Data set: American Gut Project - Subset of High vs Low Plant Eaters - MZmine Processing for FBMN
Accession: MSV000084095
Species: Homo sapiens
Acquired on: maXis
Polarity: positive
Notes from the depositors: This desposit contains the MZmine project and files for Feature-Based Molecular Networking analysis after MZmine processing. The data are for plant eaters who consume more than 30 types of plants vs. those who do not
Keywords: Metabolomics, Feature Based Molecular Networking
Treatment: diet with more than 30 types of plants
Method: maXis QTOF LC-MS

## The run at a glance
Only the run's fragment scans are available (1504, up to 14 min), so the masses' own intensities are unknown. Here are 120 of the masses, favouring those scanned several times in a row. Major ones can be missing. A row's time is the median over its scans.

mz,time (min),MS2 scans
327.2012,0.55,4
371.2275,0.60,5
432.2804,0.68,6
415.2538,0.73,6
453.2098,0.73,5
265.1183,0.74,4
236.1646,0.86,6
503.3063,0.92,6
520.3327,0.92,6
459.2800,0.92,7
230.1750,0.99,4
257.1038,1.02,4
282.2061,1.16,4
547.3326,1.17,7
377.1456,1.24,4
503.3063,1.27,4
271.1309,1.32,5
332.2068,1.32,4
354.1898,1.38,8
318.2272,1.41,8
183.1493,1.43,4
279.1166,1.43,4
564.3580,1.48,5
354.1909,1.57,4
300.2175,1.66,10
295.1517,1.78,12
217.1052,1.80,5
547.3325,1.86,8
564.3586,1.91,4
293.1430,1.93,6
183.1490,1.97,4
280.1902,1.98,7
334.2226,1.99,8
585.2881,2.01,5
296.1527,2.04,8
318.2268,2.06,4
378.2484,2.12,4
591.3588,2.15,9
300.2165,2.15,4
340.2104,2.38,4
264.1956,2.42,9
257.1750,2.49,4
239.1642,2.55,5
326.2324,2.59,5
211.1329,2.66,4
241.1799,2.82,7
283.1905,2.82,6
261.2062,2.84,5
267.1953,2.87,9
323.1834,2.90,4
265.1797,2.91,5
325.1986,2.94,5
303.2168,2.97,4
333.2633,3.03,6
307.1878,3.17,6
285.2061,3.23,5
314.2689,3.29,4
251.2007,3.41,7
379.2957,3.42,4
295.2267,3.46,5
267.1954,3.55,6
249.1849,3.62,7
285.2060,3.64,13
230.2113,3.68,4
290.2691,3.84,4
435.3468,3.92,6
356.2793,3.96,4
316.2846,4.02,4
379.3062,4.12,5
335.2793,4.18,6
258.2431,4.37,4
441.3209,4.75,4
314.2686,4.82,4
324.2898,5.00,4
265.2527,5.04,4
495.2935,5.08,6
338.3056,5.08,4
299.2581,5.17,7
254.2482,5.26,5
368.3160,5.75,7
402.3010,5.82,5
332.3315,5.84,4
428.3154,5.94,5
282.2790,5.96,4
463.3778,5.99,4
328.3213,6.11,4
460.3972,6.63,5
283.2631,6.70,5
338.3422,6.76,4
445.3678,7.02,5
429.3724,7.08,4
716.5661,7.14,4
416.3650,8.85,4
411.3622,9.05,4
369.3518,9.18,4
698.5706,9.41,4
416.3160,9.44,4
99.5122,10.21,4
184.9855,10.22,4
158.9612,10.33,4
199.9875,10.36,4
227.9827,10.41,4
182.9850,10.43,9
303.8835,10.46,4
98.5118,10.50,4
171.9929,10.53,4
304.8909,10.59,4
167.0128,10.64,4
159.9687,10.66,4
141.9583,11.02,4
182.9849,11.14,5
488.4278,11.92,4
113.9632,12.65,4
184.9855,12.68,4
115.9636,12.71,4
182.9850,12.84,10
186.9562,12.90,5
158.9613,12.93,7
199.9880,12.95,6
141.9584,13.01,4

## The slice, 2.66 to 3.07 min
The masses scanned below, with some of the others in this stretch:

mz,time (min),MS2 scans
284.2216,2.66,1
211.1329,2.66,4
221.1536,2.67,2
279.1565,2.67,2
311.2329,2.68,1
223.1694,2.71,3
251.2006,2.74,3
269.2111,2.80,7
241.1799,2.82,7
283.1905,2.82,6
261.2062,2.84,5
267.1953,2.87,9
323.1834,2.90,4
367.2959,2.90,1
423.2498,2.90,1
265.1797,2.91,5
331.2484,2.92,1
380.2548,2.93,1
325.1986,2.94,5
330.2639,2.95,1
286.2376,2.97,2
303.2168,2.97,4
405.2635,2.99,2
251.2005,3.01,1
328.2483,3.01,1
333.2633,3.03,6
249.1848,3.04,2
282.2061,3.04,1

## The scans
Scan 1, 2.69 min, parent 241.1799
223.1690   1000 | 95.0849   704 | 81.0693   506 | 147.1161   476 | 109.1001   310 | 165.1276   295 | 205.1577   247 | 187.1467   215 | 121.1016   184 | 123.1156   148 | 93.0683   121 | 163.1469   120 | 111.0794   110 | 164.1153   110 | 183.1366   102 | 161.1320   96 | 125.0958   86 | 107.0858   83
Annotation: C14H25O3+; most likely C14H24O3 as [M+H]+. No structure assigned. Confidence 0.91.
Assigned peaks: 81.0693 C6H9+ | 95.0849 C7H11+ | 107.0858 C8H11+ | 109.1001 C8H13+ | 111.0794 C7H11O+ | 121.1016 C9H13+ | 123.1156 C9H15+ | 125.0958 C8H13O+ | 147.1161 C11H15+ | 161.1320 C12H17+ | 163.1469 C12H19+ loss of C2H6O3 | 165.1276 C11H17O+ loss of C3H8O2 | 183.1366 C11H19O2+ loss of C3H6O | 187.1467 C14H19+ loss of 3 H2O | 205.1577 C14H21O+ loss of 2 H2O | 223.1690 C14H23O2+ loss of H2O

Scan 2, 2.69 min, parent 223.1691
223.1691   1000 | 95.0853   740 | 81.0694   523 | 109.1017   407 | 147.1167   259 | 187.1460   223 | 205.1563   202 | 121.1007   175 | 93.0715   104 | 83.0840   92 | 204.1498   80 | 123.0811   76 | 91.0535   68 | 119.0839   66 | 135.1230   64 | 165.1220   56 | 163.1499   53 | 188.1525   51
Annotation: Ion formula C14H23O2+; adduct and structure open. Confidence 0.99.
Assigned peaks: 81.0694 C6H9+ | 91.0535 C7H7+ | 95.0853 C7H11+ | 109.1017 C8H13+ | 121.1007 C9H13+ | 123.0811 C8H11O+ | 147.1167 C11H15+ loss of C3H8O2 | 204.1498 C14H20O+• | 223.1691 C14H23O2+ (precursor)

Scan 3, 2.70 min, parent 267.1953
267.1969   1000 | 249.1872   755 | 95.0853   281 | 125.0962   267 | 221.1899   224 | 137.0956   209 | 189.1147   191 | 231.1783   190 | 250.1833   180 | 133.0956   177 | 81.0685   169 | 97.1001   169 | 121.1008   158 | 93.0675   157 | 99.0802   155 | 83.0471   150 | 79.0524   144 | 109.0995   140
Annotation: Losses from the precursor: CH2O2 to 221.1899. By mass alone: 137.0956 C9H13O+, 125.0962 C8H13O+, 121.1008 C9H13+, 99.0802 C6H11O+, 95.0853 C7H11+.

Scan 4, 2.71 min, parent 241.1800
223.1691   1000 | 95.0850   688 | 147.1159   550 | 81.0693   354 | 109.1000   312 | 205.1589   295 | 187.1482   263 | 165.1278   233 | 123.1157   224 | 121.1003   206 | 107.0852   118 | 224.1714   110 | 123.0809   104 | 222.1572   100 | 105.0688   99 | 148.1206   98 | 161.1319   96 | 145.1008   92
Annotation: C14H25O3+; most likely C14H24O3 as [M+H]+. No structure assigned. Confidence 0.92.
Assigned peaks: 81.0693 C6H9+ | 95.0850 C7H11+ | 105.0688 C8H9+ | 107.0852 C8H11+ | 109.1000 C8H13+ | 121.1003 C9H13+ | 123.0809 C8H11O+ | 123.1157 C9H15+ | 145.1008 C11H13+ | 147.1159 C11H15+ | 161.1319 C12H17+ | 165.1278 C11H17O+ loss of C3H8O2 | 187.1482 C14H19+ loss of 3 H2O | 205.1589 C14H21O+ loss of 2 H2O | 223.1691 C14H23O2+ loss of H2O

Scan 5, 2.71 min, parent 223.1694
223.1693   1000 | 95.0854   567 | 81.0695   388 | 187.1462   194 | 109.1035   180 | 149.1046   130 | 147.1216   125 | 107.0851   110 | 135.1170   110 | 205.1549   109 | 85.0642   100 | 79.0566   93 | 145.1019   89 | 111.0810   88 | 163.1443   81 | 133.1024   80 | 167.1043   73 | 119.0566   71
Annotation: Ion formula C14H23O2+; adduct and structure open. Confidence 1.00.
Structure candidates for C14H22O2 [M+H]+, most likely first: Rishitin, C=C(C)C1CCC2=C(C1)C(C)C(O)C(O)C2: 25% | C=C1CCC2C(CC2(C)C)C(=O)CCC1O: 6% | CC1(C)C2CCC3(C)C(C2)C(=O)CCC13O: 4% | something else: 65%
Assigned peaks: 81.0695 C6H9+ | 85.0642 C5H9O+ | 95.0854 C7H11+ | 107.0851 C8H11+ | 111.0810 C7H11O+ | 135.1170 C10H15+ loss of C4H8O2 | 223.1693 C14H23O2+ (precursor)

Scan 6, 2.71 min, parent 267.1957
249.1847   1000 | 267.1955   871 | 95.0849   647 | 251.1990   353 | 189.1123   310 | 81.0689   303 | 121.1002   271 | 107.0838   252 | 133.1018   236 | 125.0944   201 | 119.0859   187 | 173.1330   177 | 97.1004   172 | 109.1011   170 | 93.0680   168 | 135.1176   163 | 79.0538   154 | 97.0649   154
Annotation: Ion formula C16H27O3+; adduct and structure open. Confidence 1.00.
Assigned peaks: 79.0538 C6H7+ | 81.0689 C6H9+ | 95.0849 C7H11+ | 97.0649 C6H9O+ | 97.1004 C7H13+ | 109.1011 C8H13+ | 119.0859 C9H11+ | 121.1002 C9H13+ | 173.1330 C13H17+ | 249.1847 C16H25O2+ loss of H2O | 267.1955 C16H27O3+ (precursor)

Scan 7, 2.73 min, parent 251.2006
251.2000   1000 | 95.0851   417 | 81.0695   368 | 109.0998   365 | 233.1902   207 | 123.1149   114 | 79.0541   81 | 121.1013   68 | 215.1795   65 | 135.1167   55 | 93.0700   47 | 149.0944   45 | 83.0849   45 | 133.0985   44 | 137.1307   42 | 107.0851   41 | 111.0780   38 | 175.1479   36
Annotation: Ion formula C16H27O2+; adduct and structure open. Confidence 1.00.
Assigned peaks: 79.0541 C6H7+ | 81.0695 C6H9+ | 83.0849 C6H11+ | 93.0700 C7H9+ | 95.0851 C7H11+ | 107.0851 C8H11+ | 121.1013 C9H13+ | 135.1167 C10H15+ | 175.1479 C13H19+ loss of C3H8O2 | 215.1795 C16H23+ loss of 2 H2O | 233.1902 C16H25O+ loss of H2O | 251.2000 C16H27O2+ (precursor)

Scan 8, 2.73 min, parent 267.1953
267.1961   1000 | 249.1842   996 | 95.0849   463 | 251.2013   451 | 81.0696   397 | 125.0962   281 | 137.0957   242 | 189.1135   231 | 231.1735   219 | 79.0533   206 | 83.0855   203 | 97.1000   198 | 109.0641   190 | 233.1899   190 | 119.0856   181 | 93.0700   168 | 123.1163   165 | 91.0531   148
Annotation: Ion formula C16H27O3+; adduct and structure open. Confidence 1.00.
Assigned peaks: 79.0533 C6H7+ | 81.0696 C6H9+ | 83.0855 C6H11+ | 91.0531 C7H7+ | 93.0700 C7H9+ | 95.0849 C7H11+ | 97.1000 C7H13+ | 109.0641 C7H9O+ | 119.0856 C9H11+ | 123.1163 C9H15+ | 125.0962 C8H13O+ | 137.0957 C9H13O+ | 231.1735 C16H23O+ loss of 2 H2O | 249.1842 C16H25O2+ loss of H2O | 267.1961 C16H27O3+ (precursor)

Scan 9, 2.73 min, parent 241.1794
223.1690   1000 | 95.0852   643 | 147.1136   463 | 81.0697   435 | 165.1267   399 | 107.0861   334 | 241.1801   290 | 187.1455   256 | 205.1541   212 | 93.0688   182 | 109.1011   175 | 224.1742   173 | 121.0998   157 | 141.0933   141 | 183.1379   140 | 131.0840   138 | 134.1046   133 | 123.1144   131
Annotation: Ion formula C14H25O3+; adduct and structure open. Confidence 0.98.
Assigned peaks: 81.0697 C6H9+ | 93.0688 C7H9+ | 95.0852 C7H11+ | 107.0861 C8H11+ | 109.1011 C8H13+ | 165.1267 C11H17O+ loss of C3H8O2 | 183.1379 C11H19O2+ loss of C3H6O | 223.1690 C14H23O2+ loss of H2O | 241.1801 C14H25O3+ (precursor)

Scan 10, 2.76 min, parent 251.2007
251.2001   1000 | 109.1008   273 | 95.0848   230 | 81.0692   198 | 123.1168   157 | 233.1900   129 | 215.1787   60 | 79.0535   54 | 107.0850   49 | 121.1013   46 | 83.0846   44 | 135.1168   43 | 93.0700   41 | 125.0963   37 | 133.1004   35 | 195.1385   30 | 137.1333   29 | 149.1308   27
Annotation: Ion formula C16H27O2+; adduct and structure open. Confidence 1.00.
Assigned peaks: 79.0535 C6H7+ | 81.0692 C6H9+ | 83.0846 C6H11+ | 93.0700 C7H9+ | 95.0848 C7H11+ | 107.0850 C8H11+ | 109.1008 C8H13+ | 121.1013 C9H13+ | 123.1168 C9H15+ | 125.0963 C8H13O+ | 133.1004 C10H13+ | 135.1168 C10H15+ | 215.1787 C16H23+ loss of 2 H2O | 233.1900 C16H25O+ loss of H2O | 251.2001 C16H27O2+ (precursor)

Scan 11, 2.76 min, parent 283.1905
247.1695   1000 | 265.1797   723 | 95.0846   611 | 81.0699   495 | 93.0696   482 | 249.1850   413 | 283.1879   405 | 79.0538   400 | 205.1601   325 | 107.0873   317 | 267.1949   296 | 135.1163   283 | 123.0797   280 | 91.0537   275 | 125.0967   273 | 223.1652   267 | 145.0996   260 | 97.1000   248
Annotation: Ion formula C16H27O4+; adduct and structure open. Confidence 0.97.
Assigned peaks: 79.0538 C6H7+ | 81.0699 C6H9+ | 91.0537 C7H7+ | 93.0696 C7H9+ | 95.0846 C7H11+ | 97.1000 C7H13+ | 123.0797 C8H11O+ | 125.0967 C8H13O+ | 135.1163 C10H15+ | 247.1695 C16H23O2+ loss of 2 H2O | 265.1797 C16H25O3+ loss of H2O | 283.1879 C16H27O4+ (precursor)

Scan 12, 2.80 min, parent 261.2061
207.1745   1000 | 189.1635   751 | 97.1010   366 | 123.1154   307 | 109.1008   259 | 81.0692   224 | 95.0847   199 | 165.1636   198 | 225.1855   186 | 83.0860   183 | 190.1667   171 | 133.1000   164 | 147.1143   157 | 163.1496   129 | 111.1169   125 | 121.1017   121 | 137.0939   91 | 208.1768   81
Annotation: C14H29O4+; most likely C14H28O4 as [M+H]+. No structure assigned. Confidence 0.96.
Assigned peaks: 81.0692 C6H9+ | 83.0860 C6H11+ | 95.0847 C7H11+ | 97.1010 C7H13+ | 109.1008 C8H13+ | 111.1169 C8H15+ | 121.1017 C9H13+ | 133.1000 C10H13+ | 165.1636 C12H21+ | 189.1635 C14H21+ | 207.1745 C14H23O+ loss of 3 H2O

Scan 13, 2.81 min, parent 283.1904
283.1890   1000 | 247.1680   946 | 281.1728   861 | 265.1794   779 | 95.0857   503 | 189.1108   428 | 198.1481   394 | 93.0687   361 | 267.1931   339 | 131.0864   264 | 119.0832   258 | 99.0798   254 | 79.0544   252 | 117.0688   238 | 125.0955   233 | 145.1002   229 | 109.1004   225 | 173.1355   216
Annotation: Ion formula C16H27O4+; adduct and structure open. Confidence 0.95.
Assigned peaks: 79.0544 C6H7+ | 93.0687 C7H9+ | 95.0857 C7H11+ | 99.0798 C6H11O+ | 109.1004 C8H13+ | 117.0688 C9H9+ | 125.0955 C8H13O+ | 145.1002 C11H13+ | 189.1108 C9H17O4+ loss of C7H10 | 247.1680 C16H23O2+ loss of 2 H2O | 265.1794 C16H25O3+ loss of H2O | 283.1890 C16H27O4+ (precursor)

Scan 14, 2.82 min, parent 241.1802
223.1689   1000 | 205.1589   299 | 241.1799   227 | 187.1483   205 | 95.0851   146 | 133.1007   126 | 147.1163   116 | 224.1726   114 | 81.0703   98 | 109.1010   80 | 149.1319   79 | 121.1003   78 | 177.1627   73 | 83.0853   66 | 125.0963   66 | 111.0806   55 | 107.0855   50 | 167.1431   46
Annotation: C14H25O3+; most likely C14H24O3 as [M+H]+. No structure assigned. Confidence 0.77.
Assigned peaks: 81.0703 C6H9+ | 83.0853 C6H11+ | 95.0851 C7H11+ | 107.0855 C8H11+ | 109.1010 C8H13+ | 111.0806 C7H11O+ | 121.1003 C9H13+ | 125.0963 C8H13O+ | 147.1163 C11H15+ | 149.1319 C11H17+ loss of C3H8O3 | 167.1431 C11H19O+ loss of C3H6O2 | 177.1627 C13H21+ loss of CH2O2 + H2O | 187.1483 C14H19+ loss of 3 H2O | 205.1589 C14H21O+ loss of 2 H2O | 223.1689 C14H23O2+ loss of H2O | 241.1799 C14H25O3+ (precursor)

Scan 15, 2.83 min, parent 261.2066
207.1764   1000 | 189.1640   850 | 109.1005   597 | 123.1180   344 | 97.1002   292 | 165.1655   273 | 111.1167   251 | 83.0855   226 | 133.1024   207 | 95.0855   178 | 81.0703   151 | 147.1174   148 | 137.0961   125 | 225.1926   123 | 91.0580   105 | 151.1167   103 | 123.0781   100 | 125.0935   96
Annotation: Ion formula probably C14H29O4+. A better scan would help confirm this. Confidence 0.77.
Structure candidates for C14H28O4 [M+H]+, most likely first: 3,11-dihydroxy-6,8-dimethyldodecanoic acid, CC(O)CCC(C)CC(C)CCC(O)CC(=O)O: 10% | 10,13-dihydroxytetradecanoic acid, CC(O)CCC(O)CCCCCCCCC(=O)O: 9% | Ipurolic acid, CCCC(O)CCCCCCCC(O)CC(=O)O: 7% | 3,14-dihydroxymyristic acid, O=C(O)CC(O)CCCCCCCCCCCO: 4% | 3,13-dihydroxymyristic acid, CC(O)CCCCCCCCCC(O)CC(=O)O: 4% | something else: 66%
Assigned peaks: 81.0703 C6H9+ | 83.0855 C6H11+ | 95.0855 C7H11+ | 97.1002 C7H13+ | 109.1005 C8H13+ | 111.1167 C8H15+ | 137.0961 C9H13O+ | 147.1174 C11H15+ | 189.1640 C14H21+

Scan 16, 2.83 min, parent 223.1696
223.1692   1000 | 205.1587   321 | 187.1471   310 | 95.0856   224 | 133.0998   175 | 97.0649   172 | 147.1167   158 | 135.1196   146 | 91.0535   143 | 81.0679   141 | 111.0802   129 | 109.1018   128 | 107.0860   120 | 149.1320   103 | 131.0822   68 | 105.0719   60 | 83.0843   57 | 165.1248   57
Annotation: C14H23O2+; most likely C14H22O2 as [M+H]+. No structure assigned. Confidence 0.71.
Assigned peaks: 91.0535 C7H7+ | 95.0856 C7H11+ | 97.0649 C6H9O+ | 107.0860 C8H11+ | 109.1018 C8H13+ | 111.0802 C7H11O+ | 147.1167 C11H15+ loss of C3H8O2 | 149.1320 C11H17+ loss of C3H6O2 | 187.1471 C14H19+ loss of 2 H2O | 205.1587 C14H21O+ loss of H2O | 223.1692 C14H23O2+ (precursor)

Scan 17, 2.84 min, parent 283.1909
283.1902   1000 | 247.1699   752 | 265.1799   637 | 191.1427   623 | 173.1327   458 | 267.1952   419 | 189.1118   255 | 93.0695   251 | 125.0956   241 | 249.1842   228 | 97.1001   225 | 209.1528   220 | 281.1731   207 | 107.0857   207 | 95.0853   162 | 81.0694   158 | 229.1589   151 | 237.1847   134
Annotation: C16H27O4+; most likely C16H26O4 as [M+H]+. No structure assigned. Confidence 0.82.
Assigned peaks: 81.0694 C6H9+ | 93.0695 C7H9+ | 95.0853 C7H11+ | 97.1001 C7H13+ | 107.0857 C8H11+ | 125.0956 C8H13O+ | 173.1327 C13H17+ | 189.1118 C9H17O4+ loss of C7H10 | 191.1427 C13H19O+ loss of C3H8O3 | 209.1528 C13H21O2+ loss of C3H6O2 | 229.1589 C16H21O+ loss of 3 H2O | 237.1847 C15H25O2+ loss of CH2O2 | 265.1799 C16H25O3+ loss of H2O | 283.1902 C16H27O4+ (precursor)

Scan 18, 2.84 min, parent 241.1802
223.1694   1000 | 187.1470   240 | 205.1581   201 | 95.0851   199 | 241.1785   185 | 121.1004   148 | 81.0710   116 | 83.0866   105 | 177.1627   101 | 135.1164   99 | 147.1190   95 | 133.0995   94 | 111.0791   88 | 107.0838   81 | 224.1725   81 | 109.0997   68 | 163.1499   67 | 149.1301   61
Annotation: C14H25O3+; most likely C14H24O3 as [M+H]+. No structure assigned. Confidence 0.77.
Assigned peaks: 95.0851 C7H11+ | 121.1004 C9H13+ | 135.1164 C10H15+ | 177.1627 C13H21+ loss of CH2O2 + H2O | 187.1470 C14H19+ loss of 3 H2O | 205.1581 C14H21O+ loss of 2 H2O | 223.1694 C14H23O2+ loss of H2O | 241.1785 C14H25O3+ (precursor)

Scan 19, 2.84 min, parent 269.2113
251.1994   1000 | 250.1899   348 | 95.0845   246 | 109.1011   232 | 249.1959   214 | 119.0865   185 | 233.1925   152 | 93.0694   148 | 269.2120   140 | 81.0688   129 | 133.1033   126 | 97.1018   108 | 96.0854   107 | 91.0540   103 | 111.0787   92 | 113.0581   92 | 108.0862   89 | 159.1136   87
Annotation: Ion formula C16H29O3+; adduct and structure open. Confidence 0.98.
Assigned peaks: 81.0688 C6H9+ | 91.0540 C7H7+ | 93.0694 C7H9+ | 95.0845 C7H11+ | 97.1018 C7H13+ | 109.1011 C8H13+ | 251.1994 C16H27O2+ loss of H2O | 269.2120 C16H29O3+ (precursor)

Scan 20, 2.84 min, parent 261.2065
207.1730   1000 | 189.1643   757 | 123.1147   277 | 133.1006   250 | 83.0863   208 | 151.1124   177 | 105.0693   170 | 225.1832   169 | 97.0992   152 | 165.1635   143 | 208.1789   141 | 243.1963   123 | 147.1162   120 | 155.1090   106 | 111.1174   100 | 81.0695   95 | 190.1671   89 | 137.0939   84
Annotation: Ion formula probably C14H29O4+. A better scan would help confirm this.

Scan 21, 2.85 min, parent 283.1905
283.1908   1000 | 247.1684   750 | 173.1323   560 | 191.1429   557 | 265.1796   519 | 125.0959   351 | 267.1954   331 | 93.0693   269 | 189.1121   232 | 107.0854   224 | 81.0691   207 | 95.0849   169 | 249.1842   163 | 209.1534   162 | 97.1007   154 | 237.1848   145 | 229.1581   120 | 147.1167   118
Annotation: C16H27O4+; most likely C16H26O4 as [M+H]+. No structure assigned. Confidence 0.83.
Assigned peaks: 81.0691 C6H9+ | 93.0693 C7H9+ | 95.0849 C7H11+ | 97.1007 C7H13+ | 107.0854 C8H11+ | 125.0959 C8H13O+ | 147.1167 C11H15+ | 173.1323 C13H17+ | 189.1121 C9H17O4+ loss of C7H10 | 191.1429 C13H19O+ loss of C3H8O3 | 209.1534 C13H21O2+ loss of C3H6O2 | 229.1581 C16H21O+ loss of 3 H2O | 237.1848 C15H25O2+ loss of CH2O2 | 247.1684 C16H23O2+ loss of 2 H2O | 265.1796 C16H25O3+ loss of H2O | 283.1908 C16H27O4+ (precursor)

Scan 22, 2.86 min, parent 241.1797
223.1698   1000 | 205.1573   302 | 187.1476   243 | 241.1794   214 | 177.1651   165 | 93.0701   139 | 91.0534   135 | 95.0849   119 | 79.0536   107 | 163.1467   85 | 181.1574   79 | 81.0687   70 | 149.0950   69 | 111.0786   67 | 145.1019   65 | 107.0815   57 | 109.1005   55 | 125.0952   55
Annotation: Ion formula C14H25O3+; adduct and structure open. A better scan would help confirm this.

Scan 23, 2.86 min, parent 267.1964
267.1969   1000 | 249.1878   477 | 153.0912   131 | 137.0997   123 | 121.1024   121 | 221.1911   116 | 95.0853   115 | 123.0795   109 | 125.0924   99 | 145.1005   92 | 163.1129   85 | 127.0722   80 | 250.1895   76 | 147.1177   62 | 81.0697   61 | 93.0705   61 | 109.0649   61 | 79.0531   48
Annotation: Losses from the precursor: CH2O2 to 221.1911. By mass alone: 153.0912 C9H13O2+, 109.0649 C7H9O+, 95.0853 C7H11+, 81.0697 C6H9+.

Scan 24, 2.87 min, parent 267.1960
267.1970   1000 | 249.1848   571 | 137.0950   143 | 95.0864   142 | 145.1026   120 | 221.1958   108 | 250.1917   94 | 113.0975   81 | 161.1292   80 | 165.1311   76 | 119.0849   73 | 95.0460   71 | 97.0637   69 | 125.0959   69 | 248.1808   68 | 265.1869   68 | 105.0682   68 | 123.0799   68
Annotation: Candidate ion formulas, none certain: C16H27O3+ 0.87. Top candidate: [M+H]+ of C16H26O3. Assuming C16H27O3+: fragment formulas: 249.1848 C16H25O2+, 137.0950 C9H13O+, 125.0959 C8H13O+, 123.0799 C8H11O+, 119.0849 C9H11+, 97.0637 C6H9O+. Losses from the precursor: H2O to 249.1848.

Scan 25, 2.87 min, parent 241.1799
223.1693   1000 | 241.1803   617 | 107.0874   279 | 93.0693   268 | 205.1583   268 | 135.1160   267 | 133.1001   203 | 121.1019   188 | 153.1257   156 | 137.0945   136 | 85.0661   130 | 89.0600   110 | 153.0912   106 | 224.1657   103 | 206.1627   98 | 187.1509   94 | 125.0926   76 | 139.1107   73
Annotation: Ion formula C14H25O3+; adduct and structure open. Confidence 0.98.
Assigned peaks: 93.0693 C7H9+ | 135.1160 C10H15+ | 139.1107 C9H15O+ | 153.0912 C9H13O2+ loss of C5H12O | 205.1583 C14H21O+ loss of 2 H2O | 223.1693 C14H23O2+ loss of H2O | 241.1803 C14H25O3+ (precursor)

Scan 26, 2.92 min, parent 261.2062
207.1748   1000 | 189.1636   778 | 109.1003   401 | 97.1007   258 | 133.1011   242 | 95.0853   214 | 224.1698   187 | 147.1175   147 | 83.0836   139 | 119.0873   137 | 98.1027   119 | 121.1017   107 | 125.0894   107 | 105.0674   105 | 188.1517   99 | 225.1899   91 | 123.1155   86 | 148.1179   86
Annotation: Ion formula C14H29O4+; adduct and structure open. Confidence 0.95.
Structure candidates for C14H28O4 [M+H]+, most likely first: 3,11-dihydroxy-6,8-dimethyldodecanoic acid, CC(O)CCC(C)CC(C)CCC(O)CC(=O)O: 17% | Ipurolic acid, CCCC(O)CCCCCCCC(O)CC(=O)O: 13% | 7,11-dihydroxytetradecanoic acid, CCCC(O)CCCC(O)CCCCCC(=O)O: 6% | 3,13-dihydroxymyristic acid, CC(O)CCCCCCCCCC(O)CC(=O)O: 6% | 10,13-dihydroxytetradecanoic acid, CC(O)CCC(O)CCCCCCCCC(=O)O: 4% | something else: 54%
Assigned peaks: 95.0853 C7H11+ | 97.1007 C7H13+ | 109.1003 C8H13+ | 121.1017 C9H13+ | 123.1155 C9H15+ | 133.1011 C10H13+ | 189.1636 C14H21+ | 207.1748 C14H23O+ loss of 3 H2O

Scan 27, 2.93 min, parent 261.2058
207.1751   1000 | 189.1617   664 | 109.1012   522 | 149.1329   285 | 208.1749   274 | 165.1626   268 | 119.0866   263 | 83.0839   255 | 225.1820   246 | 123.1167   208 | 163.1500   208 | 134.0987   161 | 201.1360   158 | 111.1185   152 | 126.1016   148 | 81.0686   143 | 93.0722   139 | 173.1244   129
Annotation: Ion formula probably C14H29O4+.

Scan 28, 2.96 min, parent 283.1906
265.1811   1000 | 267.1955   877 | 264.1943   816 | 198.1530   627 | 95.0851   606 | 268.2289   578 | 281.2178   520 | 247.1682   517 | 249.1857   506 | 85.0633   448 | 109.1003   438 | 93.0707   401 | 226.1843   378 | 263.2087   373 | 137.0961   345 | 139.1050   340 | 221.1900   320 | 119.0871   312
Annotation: Ion formula probably C16H27O4+.

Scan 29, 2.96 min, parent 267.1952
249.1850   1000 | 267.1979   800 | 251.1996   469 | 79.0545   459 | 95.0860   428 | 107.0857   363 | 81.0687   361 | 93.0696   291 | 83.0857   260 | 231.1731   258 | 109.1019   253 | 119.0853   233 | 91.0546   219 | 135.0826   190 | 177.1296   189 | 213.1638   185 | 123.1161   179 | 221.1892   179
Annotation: Losses from the precursor: H2O to 249.1850, 2 H2O to 231.1731, CH2O2 to 221.1892, 3 H2O to 213.1638. By mass alone: 123.1161 C9H15+, 119.0853 C9H11+, 107.0857 C8H11+, 95.0860 C7H11+, 93.0696 C7H9+, 91.0546 C7H7+, 83.0857 C6H11+, 79.0545 C6H7+. Commonly read as 91.0546 (benzyl or tropylium), though other structures fit.

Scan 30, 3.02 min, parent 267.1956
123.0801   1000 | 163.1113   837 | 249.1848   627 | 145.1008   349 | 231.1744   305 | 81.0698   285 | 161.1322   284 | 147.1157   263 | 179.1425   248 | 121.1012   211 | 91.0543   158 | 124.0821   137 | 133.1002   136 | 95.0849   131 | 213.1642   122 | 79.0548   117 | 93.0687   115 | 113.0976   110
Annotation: Ion formula C16H27O3+; adduct and structure open. Confidence 1.00.
Assigned peaks: 79.0548 C6H7+ | 81.0698 C6H9+ | 91.0543 C7H7+ | 93.0687 C7H9+ | 95.0849 C7H11+ | 121.1012 C9H13+ | 123.0801 C8H11O+ | 133.1002 C10H13+ | 145.1008 C11H13+ | 147.1157 C11H15+ | 161.1322 C12H17+ | 163.1113 C11H15O+ | 179.1425 C12H19O+ loss of C4H8O2 | 213.1642 C16H21+ loss of 3 H2O | 231.1744 C16H23O+ loss of 2 H2O | 249.1848 C16H25O2+ loss of H2O

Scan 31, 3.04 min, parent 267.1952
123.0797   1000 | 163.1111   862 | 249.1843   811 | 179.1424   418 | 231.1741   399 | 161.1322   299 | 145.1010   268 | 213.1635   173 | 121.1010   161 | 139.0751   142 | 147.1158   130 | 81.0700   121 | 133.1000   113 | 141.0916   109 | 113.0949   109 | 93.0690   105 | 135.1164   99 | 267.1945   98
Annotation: Ion formula C16H27O3+; adduct and structure open. Confidence 1.00.
Assigned peaks: 81.0700 C6H9+ | 93.0690 C7H9+ | 113.0949 C7H13O+ | 121.1010 C9H13+ | 123.0797 C8H11O+ | 133.1000 C10H13+ | 135.1164 C10H15+ | 139.0751 C8H11O2+ | 141.0916 C8H13O2+ | 145.1010 C11H13+ | 147.1158 C11H15+ | 161.1322 C12H17+ | 163.1111 C11H15O+ | 179.1424 C12H19O+ loss of C4H8O2 | 213.1635 C16H21+ loss of 3 H2O | 231.1741 C16H23O+ loss of 2 H2O | 249.1843 C16H25O2+ loss of H2O | 267.1945 C16H27O3+ (precursor)

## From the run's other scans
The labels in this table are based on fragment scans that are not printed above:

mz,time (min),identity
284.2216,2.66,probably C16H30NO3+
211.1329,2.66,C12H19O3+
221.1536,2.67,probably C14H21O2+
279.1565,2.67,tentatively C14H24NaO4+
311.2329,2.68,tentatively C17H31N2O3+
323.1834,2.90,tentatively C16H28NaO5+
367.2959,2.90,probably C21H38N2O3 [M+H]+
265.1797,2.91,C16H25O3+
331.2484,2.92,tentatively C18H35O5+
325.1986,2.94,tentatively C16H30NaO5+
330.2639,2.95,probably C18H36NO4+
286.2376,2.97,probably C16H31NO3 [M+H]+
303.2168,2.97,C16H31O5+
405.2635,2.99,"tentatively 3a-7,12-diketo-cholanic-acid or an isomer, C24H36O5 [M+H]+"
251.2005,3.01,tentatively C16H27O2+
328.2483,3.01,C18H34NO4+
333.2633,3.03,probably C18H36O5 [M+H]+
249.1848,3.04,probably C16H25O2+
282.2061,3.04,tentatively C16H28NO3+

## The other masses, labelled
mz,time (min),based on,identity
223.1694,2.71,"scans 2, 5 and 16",probably C14H22O2 [M+H]+
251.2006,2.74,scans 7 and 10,C16H27O2+
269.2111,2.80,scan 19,C16H29O3+
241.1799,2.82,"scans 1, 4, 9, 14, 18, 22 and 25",probably C14H24O3 [M+H]+
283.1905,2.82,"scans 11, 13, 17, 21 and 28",probably C16H26O4 [M+H]+
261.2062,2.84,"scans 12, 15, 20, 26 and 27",probably C14H28O4 [M+H]+
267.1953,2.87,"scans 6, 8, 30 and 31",C16H27O3+
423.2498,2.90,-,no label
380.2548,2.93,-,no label